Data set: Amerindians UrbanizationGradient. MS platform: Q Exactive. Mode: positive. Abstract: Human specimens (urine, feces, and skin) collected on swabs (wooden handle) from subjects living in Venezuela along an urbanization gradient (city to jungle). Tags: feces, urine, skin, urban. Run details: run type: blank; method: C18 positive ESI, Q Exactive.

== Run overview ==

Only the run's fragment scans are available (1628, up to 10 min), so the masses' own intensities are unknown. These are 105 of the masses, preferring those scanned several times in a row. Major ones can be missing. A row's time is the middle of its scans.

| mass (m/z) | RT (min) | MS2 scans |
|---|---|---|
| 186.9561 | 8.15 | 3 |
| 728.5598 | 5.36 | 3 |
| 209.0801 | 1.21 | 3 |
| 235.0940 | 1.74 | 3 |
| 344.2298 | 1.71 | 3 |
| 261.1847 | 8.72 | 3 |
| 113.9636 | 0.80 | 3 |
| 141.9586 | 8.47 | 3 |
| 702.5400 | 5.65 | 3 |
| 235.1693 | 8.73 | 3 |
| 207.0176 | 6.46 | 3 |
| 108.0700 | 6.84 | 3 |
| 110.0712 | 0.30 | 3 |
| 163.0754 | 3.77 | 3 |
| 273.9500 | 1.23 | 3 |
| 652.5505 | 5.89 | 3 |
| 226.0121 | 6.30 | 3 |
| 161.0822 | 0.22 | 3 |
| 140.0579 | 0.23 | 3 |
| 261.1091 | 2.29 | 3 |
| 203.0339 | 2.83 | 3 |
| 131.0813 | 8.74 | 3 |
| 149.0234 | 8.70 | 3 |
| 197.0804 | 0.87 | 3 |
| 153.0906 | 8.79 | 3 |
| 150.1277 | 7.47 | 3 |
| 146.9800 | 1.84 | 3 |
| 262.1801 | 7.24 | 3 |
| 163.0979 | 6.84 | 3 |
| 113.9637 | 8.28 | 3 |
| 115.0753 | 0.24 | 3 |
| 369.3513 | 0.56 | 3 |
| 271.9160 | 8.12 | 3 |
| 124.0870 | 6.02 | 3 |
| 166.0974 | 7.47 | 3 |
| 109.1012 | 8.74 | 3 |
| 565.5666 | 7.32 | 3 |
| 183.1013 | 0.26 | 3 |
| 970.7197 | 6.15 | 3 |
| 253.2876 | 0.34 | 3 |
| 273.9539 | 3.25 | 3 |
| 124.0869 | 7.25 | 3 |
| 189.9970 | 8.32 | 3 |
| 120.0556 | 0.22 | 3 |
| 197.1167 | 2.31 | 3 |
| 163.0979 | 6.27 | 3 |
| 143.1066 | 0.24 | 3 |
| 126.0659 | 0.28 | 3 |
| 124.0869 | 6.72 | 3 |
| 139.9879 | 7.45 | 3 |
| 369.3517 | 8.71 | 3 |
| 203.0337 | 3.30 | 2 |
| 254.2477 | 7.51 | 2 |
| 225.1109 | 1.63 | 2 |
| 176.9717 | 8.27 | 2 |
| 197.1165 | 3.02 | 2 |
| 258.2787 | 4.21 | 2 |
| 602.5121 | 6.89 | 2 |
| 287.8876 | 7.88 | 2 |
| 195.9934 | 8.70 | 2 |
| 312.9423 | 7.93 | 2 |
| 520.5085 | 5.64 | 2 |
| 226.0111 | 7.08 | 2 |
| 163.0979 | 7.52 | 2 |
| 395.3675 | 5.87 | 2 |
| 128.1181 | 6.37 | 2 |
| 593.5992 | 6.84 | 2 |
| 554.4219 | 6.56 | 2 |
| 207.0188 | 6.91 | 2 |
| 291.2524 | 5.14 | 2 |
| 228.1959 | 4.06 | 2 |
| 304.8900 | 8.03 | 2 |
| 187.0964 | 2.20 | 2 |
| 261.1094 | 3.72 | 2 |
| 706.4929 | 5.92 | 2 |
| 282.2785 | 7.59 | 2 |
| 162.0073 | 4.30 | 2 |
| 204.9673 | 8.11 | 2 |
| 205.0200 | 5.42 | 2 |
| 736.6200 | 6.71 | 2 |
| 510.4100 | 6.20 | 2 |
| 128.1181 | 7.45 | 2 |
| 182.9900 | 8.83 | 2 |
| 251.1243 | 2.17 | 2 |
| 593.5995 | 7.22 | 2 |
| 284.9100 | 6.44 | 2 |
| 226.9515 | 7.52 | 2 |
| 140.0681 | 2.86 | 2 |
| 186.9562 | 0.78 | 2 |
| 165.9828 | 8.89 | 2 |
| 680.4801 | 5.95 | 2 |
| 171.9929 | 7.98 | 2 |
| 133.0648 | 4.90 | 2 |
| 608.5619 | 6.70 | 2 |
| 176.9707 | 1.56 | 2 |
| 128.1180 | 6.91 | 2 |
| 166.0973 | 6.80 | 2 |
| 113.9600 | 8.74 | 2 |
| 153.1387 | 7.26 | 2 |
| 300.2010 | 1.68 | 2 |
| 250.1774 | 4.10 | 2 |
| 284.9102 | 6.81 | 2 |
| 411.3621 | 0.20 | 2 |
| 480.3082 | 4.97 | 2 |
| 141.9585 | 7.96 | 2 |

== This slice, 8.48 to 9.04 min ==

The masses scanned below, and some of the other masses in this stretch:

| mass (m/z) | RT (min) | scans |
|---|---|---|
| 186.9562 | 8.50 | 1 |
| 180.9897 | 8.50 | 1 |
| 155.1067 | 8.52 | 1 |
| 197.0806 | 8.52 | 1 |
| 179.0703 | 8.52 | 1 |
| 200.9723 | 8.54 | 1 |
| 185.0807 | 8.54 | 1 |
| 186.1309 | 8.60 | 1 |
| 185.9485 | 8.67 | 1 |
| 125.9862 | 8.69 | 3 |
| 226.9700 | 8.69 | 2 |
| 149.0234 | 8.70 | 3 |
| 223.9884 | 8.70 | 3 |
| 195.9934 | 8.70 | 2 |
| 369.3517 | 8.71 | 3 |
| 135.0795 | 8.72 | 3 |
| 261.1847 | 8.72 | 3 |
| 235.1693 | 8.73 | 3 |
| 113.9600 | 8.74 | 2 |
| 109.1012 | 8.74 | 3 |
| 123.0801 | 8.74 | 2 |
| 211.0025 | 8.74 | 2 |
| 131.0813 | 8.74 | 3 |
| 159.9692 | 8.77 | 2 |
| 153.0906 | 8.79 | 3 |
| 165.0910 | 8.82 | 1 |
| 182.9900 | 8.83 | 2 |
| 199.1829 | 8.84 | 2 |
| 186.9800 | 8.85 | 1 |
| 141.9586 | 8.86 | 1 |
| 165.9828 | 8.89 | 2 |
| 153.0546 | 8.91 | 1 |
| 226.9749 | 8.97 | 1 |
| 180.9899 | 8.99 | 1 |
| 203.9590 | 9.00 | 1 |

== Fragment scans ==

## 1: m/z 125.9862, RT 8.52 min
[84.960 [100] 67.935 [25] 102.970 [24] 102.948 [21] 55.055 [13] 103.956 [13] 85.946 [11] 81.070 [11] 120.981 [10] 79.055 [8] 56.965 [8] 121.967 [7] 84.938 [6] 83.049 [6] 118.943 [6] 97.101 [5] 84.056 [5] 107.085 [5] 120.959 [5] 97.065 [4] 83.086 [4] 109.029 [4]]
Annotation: Reads as inorganic or metal-containing ion. A better scan would help confirm this.

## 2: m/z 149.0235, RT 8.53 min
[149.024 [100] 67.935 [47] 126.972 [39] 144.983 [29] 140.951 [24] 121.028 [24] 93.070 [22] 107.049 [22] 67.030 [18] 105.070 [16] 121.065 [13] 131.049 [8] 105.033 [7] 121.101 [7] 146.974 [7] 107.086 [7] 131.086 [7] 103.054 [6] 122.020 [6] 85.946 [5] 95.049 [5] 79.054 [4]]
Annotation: Ion formula C8H5O3+; adduct and structure open. A better scan would help confirm this. Much of the strong signal is not assigned to this ion.

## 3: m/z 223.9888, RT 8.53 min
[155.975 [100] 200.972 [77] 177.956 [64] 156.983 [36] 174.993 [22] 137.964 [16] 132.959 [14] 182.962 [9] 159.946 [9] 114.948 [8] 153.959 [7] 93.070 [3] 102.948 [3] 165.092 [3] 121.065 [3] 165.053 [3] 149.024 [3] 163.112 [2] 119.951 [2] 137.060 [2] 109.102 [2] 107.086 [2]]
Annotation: Reads as inorganic or metal-containing ion.

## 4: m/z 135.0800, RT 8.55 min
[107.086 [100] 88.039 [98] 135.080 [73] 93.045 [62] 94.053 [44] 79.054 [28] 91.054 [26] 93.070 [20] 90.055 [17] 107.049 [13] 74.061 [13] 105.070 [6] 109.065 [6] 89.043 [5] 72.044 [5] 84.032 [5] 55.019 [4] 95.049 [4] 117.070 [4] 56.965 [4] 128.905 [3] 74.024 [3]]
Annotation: Ion formula C9H11O+; adduct and structure open. A better scan would help confirm this.

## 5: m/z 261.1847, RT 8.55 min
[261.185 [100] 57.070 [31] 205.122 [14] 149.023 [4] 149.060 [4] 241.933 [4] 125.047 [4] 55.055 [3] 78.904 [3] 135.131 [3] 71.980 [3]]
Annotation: Ion C17H25O2+, likely [M+H]+ of C17H24O2; structure open.
Peaks: 55.055: C4H7+; 57.070: C4H9+; 149.060: C9H9O2+; 205.122: C13H17O2+; 261.185: C17H25O2+ precursor

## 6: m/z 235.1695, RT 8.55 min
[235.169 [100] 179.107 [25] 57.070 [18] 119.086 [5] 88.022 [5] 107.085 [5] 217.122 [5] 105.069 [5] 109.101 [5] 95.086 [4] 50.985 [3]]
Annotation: Likely 3,5-Ditert-butyl-4-hydroxybenzaldehyde, CC(C)(C)c1cc(C=O)cc(C(C)(C)C)c1O or a close isomer (C15H22O2, [M+H]+).
Possible structures for C15H22O2 [M+H]+ (probability): 3,5-Ditert-butyl-4-hydroxybenzaldehyde, CC(C)(C)c1cc(C=O)cc(C(C)(C)C)c1O (0.40); 3,5-Di-tert-butylsalicylaldehyde, CC(C)(C)c1cc(C=O)c(O)c(C(C)(C)C)c1 (0.09); something else (0.51)
Peaks: 57.070: C4H9+; 95.086: C7H11+; 105.069: C8H9+; 107.085: C8H11+; 109.101: C8H13+; 119.086: C9H11+; 179.107: C11H15O2+; 235.169: C15H23O2+ precursor

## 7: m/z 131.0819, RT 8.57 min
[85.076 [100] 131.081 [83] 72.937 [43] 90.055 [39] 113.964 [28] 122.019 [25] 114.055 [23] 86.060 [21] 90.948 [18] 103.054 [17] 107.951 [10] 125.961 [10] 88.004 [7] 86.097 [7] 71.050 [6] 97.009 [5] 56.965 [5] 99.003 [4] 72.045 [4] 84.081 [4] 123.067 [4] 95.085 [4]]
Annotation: Ion formula probably C5H11N2O2+. A better scan would help confirm this.
Peaks: 71.050: C4H7O+; 72.045: C3H6NO+; 85.076: C4H9N2+; 86.060: C4H8NO+; 90.055: C3H8NO2+; 114.055: C5H8NO2+; 131.081: C5H11N2O2+ precursor

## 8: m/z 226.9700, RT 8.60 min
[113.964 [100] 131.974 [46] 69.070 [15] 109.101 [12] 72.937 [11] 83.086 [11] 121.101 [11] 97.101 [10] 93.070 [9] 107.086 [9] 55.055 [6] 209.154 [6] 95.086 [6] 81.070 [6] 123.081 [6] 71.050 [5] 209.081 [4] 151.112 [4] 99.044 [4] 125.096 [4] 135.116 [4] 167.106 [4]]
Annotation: Reads as iron adduct ion (FeC7H9NO2S+).

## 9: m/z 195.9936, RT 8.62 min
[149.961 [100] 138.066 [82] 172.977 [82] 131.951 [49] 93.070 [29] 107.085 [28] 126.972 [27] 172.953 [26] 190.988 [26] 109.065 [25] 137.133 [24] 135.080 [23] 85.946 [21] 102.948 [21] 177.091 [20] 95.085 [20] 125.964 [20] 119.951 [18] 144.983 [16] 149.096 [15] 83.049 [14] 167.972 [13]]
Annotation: Reads as inorganic or metal-containing ion.

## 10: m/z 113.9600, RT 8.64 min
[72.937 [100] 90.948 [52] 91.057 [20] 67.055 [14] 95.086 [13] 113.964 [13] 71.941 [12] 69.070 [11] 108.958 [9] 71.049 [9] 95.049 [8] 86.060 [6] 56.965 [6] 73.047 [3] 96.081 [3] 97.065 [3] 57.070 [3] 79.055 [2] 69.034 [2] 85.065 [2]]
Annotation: Reads as inorganic or metal-containing ion. A better scan would help confirm this.

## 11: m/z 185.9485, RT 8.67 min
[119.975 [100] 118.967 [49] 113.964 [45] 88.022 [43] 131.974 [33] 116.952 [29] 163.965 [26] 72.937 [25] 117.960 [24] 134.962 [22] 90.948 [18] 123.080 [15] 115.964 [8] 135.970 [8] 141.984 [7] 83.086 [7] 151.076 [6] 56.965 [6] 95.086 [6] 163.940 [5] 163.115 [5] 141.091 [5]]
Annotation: Reads as inorganic or metal-containing ion.

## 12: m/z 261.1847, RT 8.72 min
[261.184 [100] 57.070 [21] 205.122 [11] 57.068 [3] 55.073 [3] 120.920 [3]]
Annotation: Ion formula probably C17H25O2+.
Possible structures for C17H24O2 [M+H]+ (probability): CC(C)(C)c1cc(CC(=O)O)c2c(c1)C(C)(C)CC2 (0.22); CC(=O)c1cc(C(C)(C)C)c2c(c1)C(C)(C)CCO2 (0.05); CCC(C)OC(=O)C1CC2CC1C1C3C=CC(C3)C21 (0.04); something else (0.69)
Peaks: 57.070: C4H9+; 205.122: C13H17O2+; 261.184: C17H25O2+ precursor

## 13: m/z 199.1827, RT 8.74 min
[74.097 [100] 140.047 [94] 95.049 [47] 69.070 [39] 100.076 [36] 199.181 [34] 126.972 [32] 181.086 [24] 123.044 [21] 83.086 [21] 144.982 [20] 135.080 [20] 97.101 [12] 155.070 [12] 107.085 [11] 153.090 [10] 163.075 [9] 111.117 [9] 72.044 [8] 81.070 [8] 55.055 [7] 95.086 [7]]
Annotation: By mass alone: 95.086 C7H11+, 83.086 C6H11+, 74.097 C4H12N+, 69.070 C5H9+, 55.055 C4H7+.

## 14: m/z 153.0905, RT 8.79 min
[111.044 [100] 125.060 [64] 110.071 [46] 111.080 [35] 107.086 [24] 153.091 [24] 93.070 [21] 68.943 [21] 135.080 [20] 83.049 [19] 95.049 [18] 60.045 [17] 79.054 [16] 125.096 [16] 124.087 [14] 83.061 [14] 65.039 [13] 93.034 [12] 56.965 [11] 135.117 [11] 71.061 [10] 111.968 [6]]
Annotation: Ion formula probably C9H13O2+.
Peaks: 65.039: C5H5+; 79.054: C6H7+; 83.049: C5H7O+; 93.034: C6H5O+; 93.070: C7H9+; 95.049: C6H7O+; 107.086: C8H11+; 111.044: C6H7O2+; 111.080: C7H11O+; 125.060: C7H9O2+; 125.096: C8H13O+; 135.080: C9H11O+; 153.091: C9H13O2+ precursor

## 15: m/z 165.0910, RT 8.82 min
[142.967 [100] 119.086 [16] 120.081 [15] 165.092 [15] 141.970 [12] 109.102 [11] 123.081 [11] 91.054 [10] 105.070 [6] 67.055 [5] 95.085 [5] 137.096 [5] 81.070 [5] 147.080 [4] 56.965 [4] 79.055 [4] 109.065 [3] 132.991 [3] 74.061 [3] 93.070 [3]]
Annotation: Precursor loses C2H2O to 123.081, CH2O2 to 119.086. By mass alone: 123.081 C8H11O+, 120.081 C8H10N+, 119.086 C9H11+, 109.102 C8H13+, 105.070 C8H9+, 95.085 C7H11+, 91.054 C7H7+, 67.055 C5H7+. Commonly read as 120.081 (phenylalanine immonium), though other structures fit.

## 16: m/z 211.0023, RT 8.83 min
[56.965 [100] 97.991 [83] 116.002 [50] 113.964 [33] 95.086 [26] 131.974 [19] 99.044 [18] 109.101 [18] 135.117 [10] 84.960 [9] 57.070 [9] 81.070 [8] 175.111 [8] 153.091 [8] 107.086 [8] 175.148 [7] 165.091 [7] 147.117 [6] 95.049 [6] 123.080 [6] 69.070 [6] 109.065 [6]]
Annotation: By mass alone: 99.044 C5H7O2+.

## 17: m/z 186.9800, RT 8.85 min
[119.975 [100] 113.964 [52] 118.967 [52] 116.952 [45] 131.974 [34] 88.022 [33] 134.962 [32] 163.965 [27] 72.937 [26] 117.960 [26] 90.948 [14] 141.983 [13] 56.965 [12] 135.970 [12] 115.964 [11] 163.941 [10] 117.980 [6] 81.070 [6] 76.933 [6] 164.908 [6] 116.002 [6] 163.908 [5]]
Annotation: Reads as inorganic or metal-containing ion.

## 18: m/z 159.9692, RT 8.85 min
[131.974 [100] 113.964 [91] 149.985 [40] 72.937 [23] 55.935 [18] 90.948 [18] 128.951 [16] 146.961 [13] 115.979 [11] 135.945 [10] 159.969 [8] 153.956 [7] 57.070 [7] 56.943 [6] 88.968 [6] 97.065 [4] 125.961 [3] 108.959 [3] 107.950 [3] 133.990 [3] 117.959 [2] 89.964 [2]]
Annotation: Reads as inorganic or metal-containing ion.

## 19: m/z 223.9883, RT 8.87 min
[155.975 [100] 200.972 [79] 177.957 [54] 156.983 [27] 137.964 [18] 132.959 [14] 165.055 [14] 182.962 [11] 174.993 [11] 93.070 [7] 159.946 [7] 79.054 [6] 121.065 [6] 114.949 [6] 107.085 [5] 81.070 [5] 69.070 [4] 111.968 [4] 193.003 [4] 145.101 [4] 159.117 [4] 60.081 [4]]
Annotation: Reads as inorganic or metal-containing ion.

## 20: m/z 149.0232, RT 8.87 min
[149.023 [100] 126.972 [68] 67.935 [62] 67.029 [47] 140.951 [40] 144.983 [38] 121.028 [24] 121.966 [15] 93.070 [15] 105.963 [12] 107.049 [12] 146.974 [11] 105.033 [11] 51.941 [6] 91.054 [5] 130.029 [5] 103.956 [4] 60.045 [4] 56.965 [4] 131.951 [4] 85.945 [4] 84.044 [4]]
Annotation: Ion formula probably C8H5O3+. A better scan would help confirm this. Much of the strong signal is not assigned to this ion.

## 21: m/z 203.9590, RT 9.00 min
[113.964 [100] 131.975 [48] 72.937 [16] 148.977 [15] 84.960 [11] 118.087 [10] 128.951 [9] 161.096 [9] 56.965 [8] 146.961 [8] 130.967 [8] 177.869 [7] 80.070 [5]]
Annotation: Reads as inorganic or metal-containing ion.

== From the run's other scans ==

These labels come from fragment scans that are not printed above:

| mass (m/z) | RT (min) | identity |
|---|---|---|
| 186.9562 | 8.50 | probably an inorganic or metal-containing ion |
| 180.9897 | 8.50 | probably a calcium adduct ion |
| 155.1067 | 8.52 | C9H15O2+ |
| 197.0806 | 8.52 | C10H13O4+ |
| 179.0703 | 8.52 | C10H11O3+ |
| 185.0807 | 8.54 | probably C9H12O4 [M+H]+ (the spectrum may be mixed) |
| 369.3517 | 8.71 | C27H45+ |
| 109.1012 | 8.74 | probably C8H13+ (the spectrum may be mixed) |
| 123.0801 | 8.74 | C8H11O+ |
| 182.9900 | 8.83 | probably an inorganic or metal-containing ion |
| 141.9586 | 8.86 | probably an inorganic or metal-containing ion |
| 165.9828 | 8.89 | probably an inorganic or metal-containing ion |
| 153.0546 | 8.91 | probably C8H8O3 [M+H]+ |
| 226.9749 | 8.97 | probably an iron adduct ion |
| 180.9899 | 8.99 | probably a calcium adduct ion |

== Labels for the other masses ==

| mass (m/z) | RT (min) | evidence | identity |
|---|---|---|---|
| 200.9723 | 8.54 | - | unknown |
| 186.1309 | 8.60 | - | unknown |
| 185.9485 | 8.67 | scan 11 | probably an inorganic or metal-containing ion |
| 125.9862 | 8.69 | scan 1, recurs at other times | probably an inorganic or metal-containing ion (perhaps background, or a peak's tail) |
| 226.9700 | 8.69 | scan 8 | probably an iron adduct ion |
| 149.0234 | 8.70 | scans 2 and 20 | probably C8H5O3+ (the spectrum may be mixed) |
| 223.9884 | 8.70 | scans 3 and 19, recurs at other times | probably an inorganic or metal-containing ion (perhaps background, or a peak's tail) |
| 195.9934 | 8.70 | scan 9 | probably an inorganic or metal-containing ion |
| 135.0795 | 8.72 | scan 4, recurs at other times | probably C9H11O+ (perhaps background, or a peak's tail) |
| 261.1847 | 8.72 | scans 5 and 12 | probably C17H24O2 [M+H]+ |
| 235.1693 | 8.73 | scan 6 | likely 3,5-Ditert-butyl-4-hydroxybenzaldehyde or an isomer, C15H22O2 [M+H]+, usually a lab contaminant |
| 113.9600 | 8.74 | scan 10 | probably an inorganic or metal-containing ion |
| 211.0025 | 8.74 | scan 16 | unknown |
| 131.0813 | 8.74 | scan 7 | tentatively C5H11N2O2+ |
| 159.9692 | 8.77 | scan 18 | probably an inorganic or metal-containing ion |
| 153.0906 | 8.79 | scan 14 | tentatively C9H13O2+ |
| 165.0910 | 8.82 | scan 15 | unknown |
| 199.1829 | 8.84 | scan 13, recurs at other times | unknown (perhaps background, or a peak's tail) |
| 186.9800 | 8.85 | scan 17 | probably an inorganic or metal-containing ion |
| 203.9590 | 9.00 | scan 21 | probably an inorganic or metal-containing ion |